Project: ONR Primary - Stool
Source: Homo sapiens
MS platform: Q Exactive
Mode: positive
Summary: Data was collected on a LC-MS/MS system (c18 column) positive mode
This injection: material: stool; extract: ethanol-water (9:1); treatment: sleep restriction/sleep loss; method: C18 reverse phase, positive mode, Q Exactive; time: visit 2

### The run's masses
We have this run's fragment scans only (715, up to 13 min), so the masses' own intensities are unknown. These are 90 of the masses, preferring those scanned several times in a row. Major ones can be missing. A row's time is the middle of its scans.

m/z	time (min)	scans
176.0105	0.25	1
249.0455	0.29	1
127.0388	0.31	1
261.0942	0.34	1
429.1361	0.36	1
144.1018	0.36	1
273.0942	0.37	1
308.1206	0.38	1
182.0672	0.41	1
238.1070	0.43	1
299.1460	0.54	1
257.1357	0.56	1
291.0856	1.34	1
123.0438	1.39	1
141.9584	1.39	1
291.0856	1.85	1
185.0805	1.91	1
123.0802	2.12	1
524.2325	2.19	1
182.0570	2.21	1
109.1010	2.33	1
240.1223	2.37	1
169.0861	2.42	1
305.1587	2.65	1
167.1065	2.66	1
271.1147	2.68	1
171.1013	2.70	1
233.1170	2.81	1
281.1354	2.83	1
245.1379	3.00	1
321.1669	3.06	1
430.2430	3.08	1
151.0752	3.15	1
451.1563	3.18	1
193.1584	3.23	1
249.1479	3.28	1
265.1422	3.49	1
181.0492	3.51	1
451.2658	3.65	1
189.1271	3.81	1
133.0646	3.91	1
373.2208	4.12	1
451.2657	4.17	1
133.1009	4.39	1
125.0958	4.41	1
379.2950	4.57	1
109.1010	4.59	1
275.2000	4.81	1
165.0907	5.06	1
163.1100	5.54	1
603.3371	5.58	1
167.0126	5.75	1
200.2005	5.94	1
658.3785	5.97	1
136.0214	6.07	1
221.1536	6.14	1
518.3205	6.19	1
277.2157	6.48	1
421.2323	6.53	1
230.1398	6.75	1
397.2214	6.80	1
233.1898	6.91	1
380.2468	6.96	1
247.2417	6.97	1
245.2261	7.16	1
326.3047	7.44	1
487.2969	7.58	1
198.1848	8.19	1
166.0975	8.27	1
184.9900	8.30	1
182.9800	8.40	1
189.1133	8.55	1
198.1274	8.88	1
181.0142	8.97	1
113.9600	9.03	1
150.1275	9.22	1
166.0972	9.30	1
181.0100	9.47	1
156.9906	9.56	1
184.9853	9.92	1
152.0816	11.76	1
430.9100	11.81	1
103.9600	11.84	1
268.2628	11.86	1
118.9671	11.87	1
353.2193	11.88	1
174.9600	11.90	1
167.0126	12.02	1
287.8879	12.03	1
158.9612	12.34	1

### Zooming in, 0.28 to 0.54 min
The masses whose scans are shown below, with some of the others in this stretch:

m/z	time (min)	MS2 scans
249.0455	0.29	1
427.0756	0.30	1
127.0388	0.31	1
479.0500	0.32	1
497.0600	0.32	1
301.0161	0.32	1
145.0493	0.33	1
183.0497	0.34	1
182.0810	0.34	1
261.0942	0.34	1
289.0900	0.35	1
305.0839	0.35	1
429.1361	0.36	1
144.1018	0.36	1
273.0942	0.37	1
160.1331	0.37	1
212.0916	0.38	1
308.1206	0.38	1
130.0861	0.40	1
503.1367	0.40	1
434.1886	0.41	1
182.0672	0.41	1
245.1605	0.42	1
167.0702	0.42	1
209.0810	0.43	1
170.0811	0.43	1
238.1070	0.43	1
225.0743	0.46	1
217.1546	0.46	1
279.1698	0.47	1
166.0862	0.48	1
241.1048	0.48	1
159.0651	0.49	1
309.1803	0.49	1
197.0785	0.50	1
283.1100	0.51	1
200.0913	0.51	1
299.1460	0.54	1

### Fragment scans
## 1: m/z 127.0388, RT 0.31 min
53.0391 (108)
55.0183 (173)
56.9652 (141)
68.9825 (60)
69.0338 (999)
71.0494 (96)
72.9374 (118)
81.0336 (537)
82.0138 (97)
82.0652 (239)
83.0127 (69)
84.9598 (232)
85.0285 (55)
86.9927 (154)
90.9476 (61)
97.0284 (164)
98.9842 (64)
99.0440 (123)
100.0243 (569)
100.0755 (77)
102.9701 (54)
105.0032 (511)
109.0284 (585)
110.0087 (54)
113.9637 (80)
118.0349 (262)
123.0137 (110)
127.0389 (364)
The ion is C6H7O3+.
Peak assignments: 53.0391 = C4H5+ (loss of C2H2O3); 55.0183 = C3H3O+ (loss of C3H4O2); 69.0338 = C4H5O+ (loss of C2H2O2); 71.0494 = C4H7O+ (loss of C2O2); 81.0336 = C5H5O+ (loss of CH2O2); 83.0127 = C4H3O2+ (loss of C2H4O); 85.0285 = C4H5O2+ (loss of C2H2O); 97.0284 = C5H5O2+ (loss of CH2O); 99.0440 = C5H7O2+ (loss of CO); 109.0284 = C6H5O2+ (loss of H2O); 127.0389 = precursor

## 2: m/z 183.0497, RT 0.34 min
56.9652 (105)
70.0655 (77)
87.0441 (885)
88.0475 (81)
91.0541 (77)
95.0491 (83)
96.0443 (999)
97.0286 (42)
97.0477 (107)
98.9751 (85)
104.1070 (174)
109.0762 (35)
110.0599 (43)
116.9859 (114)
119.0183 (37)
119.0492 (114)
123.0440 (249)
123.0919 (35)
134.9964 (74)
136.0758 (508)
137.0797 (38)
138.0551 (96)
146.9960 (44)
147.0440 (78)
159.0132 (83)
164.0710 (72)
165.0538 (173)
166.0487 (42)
No annotation.

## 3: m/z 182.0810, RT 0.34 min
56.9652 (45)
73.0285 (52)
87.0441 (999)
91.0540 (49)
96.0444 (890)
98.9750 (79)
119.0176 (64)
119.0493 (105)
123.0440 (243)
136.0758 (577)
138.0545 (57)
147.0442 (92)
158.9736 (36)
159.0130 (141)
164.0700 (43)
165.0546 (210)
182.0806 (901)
The ion is C9H12NO3+.
Peak assignments: 73.0285 = C3H5O2+; 87.0441 = C4H7O2+ (loss of C5H5NO); 91.0540 = C7H7+ (loss of C2H5NO3); 96.0444 = C5H6NO+ (loss of C4H6O2); 119.0493 = C8H7O+ (loss of CH5NO2); 123.0440 = C7H7O2+ (loss of C2H5NO); 136.0758 = C8H10NO+ (loss of CH2O2); 138.0545 = C7H8NO2+ (loss of C2H4O); 147.0442 = C9H7O2+ (loss of H2O + NH3); 164.0700 = C9H10NO2+ (loss of H2O); 165.0546 = C9H9O3+ (loss of NH3); 182.0806 = precursor

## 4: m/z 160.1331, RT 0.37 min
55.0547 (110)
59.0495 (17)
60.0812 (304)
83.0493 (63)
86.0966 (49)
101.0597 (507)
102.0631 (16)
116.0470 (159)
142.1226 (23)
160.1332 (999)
The ion is C8H18NO2+.
Peak assignments: 55.0547 = C4H7+; 60.0812 = C3H10N+; 83.0493 = C5H7O+; 86.0966 = C5H12N+ (loss of C3H6O2); 101.0597 = C5H9O2+ (loss of C3H9N); 142.1226 = C8H16NO+ (loss of H2O); 160.1332 = precursor

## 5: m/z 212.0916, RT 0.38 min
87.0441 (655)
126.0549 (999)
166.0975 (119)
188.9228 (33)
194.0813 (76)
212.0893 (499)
Ion C10H14NO4+, likely [M+H]+ of C10H13NO4; structure open.
Possible structures for C10H13NO4 [M+H]+ (probability): 12% 4-(3-hydroxy-2-methyl-4-oxo-1-pyridinyl)butanoic acid, Cc1c(O)c(=O)ccn1CCCC(=O)O; 4% 4-[5-hydroxy-2-(hydroxymethyl)pyridin-1-ium-1-yl]butanoate, O=C([O-])CCC[n+]1cc(O)ccc1CO; 84% none of these
Peak assignments: 87.0441 = C4H7O2+; 126.0549 = C6H8NO2+ (loss of C4H6O2); 194.0813 = C10H12NO3+ (loss of H2O); 212.0893 = precursor

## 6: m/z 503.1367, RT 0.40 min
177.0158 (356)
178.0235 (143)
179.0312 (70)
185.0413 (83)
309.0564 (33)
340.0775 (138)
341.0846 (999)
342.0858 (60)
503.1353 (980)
Ion C19H28NaO14+, likely [M+Na]+ of C19H28O14; structure open. Likely class: Organooxygen compounds.
Possible structures for C19H28O14 [M+Na]+ (probability): 11% COc1cc(O)cc(OC2OC(CO)C(O)C(O)C2O)c1OC1OC(CO)C(O)C(O)C1O (in silico); 4% COc1c(OC2OC(CO)C(O)C(O)C2O)ccc(OC2OC(CO)C(O)C(O)C2O)c1O (in silico); 4% COc1cc(OC2OC(CO)C(O)C(O)C2O)cc(O)c1OC1OC(CO)C(O)C(O)C1O (in silico); 81% none of these
Peak assignments: 177.0158 = C7H6NaO4+; 178.0235 = C7H7NaO4+•; 179.0312 = C7H8NaO4+; 185.0413 = C6H10NaO5+; 341.0846 = C13H18NaO9+; 503.1353 = precursor

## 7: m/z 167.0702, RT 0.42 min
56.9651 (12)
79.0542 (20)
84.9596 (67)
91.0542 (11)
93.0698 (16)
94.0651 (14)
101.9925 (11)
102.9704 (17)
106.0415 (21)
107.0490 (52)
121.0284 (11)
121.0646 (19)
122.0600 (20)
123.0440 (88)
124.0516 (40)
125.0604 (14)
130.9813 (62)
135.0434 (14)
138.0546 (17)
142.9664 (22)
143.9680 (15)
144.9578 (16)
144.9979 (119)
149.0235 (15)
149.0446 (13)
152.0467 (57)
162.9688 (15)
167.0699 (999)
The ion is C9H11O3+.

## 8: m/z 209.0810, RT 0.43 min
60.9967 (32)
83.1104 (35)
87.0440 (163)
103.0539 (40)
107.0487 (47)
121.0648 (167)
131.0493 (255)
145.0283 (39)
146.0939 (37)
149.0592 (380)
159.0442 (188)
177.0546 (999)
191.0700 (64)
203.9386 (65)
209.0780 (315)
The ion is C11H13O4+.
Peak assignments: 87.0440 = C4H7O2+; 103.0539 = C8H7+; 107.0487 = C7H7O+; 121.0648 = C8H9O+ (loss of C3H4O3); 131.0493 = C9H7O+ (loss of C2H6O3); 149.0592 = C9H9O2+ (loss of C2H4O2); 159.0442 = C10H7O2+; 177.0546 = C10H9O3+ (loss of CH4O); 191.0700 = C11H11O3+ (loss of H2O)

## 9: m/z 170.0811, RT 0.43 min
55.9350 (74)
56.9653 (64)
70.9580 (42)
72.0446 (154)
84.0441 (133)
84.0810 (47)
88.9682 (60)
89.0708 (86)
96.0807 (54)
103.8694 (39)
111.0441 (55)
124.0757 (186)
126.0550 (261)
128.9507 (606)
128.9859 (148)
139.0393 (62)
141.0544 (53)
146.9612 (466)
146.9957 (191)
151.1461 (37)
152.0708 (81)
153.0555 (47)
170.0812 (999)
The ion is C8H12NO3+. A better scan would help confirm this.

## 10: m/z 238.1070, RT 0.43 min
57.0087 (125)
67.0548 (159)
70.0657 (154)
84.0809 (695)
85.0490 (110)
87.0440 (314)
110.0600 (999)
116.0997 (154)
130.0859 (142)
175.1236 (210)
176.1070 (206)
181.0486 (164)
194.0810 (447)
The ion is C12H16NO4+.
Peak assignments: 67.0548 = C5H7+; 70.0657 = C4H8N+; 84.0809 = C5H10N+; 87.0440 = C4H7O2+; 110.0600 = C6H8NO+; 130.0859 = C6H12NO2+; 176.1070 = C11H14NO+ (loss of CH2O3); 181.0486 = C9H9O4+ (loss of C3H7N); 194.0810 = C10H12NO3+ (loss of C2H4O)

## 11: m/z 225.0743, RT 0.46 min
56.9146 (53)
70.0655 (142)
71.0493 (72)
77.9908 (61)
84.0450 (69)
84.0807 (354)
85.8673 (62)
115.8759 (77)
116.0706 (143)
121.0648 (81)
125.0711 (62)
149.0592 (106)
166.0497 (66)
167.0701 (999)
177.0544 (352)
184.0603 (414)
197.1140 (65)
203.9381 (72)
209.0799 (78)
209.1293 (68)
Small ions: 121.0648 C8H9O+, 116.0706 C5H10NO2+, 71.0493 C4H7O+, 70.0655 C4H8N+.

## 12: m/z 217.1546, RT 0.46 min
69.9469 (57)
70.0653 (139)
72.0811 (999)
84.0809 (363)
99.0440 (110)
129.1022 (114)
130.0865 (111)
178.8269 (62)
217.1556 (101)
Ion C10H21N2O3+, likely [M+H]+ of C10H20N2O3; structure open.
Possible structures for C10H20N2O3 [M+H]+ (probability): 24% Valylvaline, CC(C)C(N)C(=O)NC(C(=O)O)C(C)C; 76% none of these
Peak assignments: 70.0653 = C4H8N+; 72.0811 = C4H10N+; 84.0809 = C5H10N+; 99.0440 = C5H7O2+; 129.1022 = C6H13N2O+ (loss of C4H8O2); 130.0865 = C6H12NO2+ (loss of C4H9NO); 217.1556 = precursor

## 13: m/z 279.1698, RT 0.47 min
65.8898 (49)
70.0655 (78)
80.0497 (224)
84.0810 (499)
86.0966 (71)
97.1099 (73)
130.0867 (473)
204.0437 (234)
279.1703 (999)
Ion C15H23N2O3+, likely [M]+ of C15H23N2O3; structure open. Likely class: Carboxylic acids and derivatives.
Possible structures for C15H23N2O3 [M]+ (probability): 21% CCCC(=O)NC(CCCC[n+]1ccccc1)C(=O)O (in silico); 79% none of these
Peak assignments: 70.0655 = C4H8N+; 80.0497 = C5H6N+; 84.0810 = C5H10N+; 86.0966 = C5H12N+; 130.0867 = C6H12NO2+; 279.1703 = precursor

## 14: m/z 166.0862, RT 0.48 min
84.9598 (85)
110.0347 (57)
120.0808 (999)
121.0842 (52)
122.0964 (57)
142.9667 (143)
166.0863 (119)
The ion is C9H12NO2+. Likely class: Carboxylic acids and derivatives.
Peak assignments: 120.0808 = C8H10N+ (loss of CH2O2); 122.0964 = C8H12N+ (loss of CO2); 166.0863 = precursor

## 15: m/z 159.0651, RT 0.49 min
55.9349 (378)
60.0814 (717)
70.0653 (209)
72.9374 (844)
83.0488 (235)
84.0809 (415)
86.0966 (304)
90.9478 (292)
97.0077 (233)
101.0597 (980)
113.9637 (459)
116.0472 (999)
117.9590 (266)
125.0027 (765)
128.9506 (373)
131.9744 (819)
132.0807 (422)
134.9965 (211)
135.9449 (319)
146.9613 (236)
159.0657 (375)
Small ions: 101.0597 C5H9O2+, 83.0488 C5H7O+.

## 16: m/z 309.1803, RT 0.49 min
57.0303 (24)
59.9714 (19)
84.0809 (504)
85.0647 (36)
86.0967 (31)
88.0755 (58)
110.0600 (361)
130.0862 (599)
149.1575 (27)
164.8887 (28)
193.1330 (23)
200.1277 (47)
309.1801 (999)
Tentative composition C16H25N2O4+.
Peak assignments: 84.0809 = C5H10N+; 85.0647 = C5H9O+; 86.0967 = C5H12N+; 88.0755 = C4H10NO+; 110.0600 = C6H8NO+; 130.0862 = C6H12NO2+; 200.1277 = C10H18NO3+; 309.1801 = precursor

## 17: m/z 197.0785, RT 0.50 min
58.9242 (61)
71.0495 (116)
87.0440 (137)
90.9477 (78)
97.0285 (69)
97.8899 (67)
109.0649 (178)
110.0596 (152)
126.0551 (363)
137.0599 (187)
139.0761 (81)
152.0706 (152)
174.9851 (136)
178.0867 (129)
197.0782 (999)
Small ions: 152.0706 C8H10NO2+, 126.0551 C6H8NO2+, 87.0440 C4H7O2+, 71.0495 C4H7O+.

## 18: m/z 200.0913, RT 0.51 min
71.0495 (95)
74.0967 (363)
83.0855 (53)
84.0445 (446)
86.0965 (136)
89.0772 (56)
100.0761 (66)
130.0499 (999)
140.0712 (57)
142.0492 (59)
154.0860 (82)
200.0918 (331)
The ion is C9H14NO4+. Likely class: Carboxylic acids and derivatives.
Possible structures for C9H13NO4 [M+H]+ (probability): 45% 5-oxo-1-(3-oxobutyl)pyrrolidine-2-carboxylic acid, CC(=O)CCN1C(=O)CCC1C(=O)O; 6% 1-butanoyl-5-oxopyrrolidine-2-carboxylic acid, CCCC(=O)N1C(=O)CCC1C(=O)O; 5% 1-(2-methylpropanoyl)-5-oxopyrrolidine-2-carboxylic acid, CC(C)C(=O)N1C(=O)CCC1C(=O)O; 4% 3-methyl-4-(3-oxobutyl)morpholine-2,5-dione, CC(=O)CCN1C(=O)COC(=O)C1C; 3% O=C1CCC(C(=O)OCC=CCO)N1 (in silico); 37% none of these
Peak assignments: 71.0495 = C4H7O+; 83.0855 = C6H11+; 84.0445 = C4H6NO+; 86.0965 = C5H12N+; 100.0761 = C5H10NO+; 130.0499 = C5H8NO3+ (loss of C4H6O); 140.0712 = C7H10NO2+ (loss of C2H4O2); 142.0492 = C6H8NO3+ (loss of C3H6O); 154.0860 = C8H12NO2+ (loss of CH2O2); 200.0918 = precursor

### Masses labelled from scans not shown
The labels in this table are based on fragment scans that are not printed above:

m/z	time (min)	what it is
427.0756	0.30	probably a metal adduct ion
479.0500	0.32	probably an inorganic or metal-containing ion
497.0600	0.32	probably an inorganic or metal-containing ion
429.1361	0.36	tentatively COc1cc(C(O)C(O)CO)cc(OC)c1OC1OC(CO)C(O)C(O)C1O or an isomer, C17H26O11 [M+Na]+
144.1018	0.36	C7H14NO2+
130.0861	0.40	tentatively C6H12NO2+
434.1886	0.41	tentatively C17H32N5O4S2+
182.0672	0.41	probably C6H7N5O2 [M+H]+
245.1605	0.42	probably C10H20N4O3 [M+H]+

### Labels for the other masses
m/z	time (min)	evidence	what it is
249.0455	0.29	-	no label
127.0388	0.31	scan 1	C6H7O3+
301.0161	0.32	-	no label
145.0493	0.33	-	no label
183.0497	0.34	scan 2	no label
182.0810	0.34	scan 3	C9H12NO3+
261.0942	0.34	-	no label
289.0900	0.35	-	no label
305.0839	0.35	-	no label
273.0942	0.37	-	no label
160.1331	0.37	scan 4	C8H18NO2+
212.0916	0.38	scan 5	probably C10H13NO4 [M+H]+
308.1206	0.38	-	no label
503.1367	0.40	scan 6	probably C19H28O14 [M+Na]+
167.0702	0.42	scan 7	probably C9H11O3+
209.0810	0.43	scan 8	C11H13O4+
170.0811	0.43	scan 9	probably C8H12NO3+
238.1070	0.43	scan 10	C12H16NO4+
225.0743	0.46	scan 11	no label
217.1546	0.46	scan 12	probably C10H20N2O3 [M+H]+
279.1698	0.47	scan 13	probably C15H23N2O3 [M]+
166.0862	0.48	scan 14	C9H12NO2+
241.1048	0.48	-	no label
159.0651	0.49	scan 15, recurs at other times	no label (perhaps background, or a peak's tail)
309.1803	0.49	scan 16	tentatively C16H25N2O4+
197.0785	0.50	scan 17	no label
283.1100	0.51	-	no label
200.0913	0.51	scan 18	C9H14NO4+
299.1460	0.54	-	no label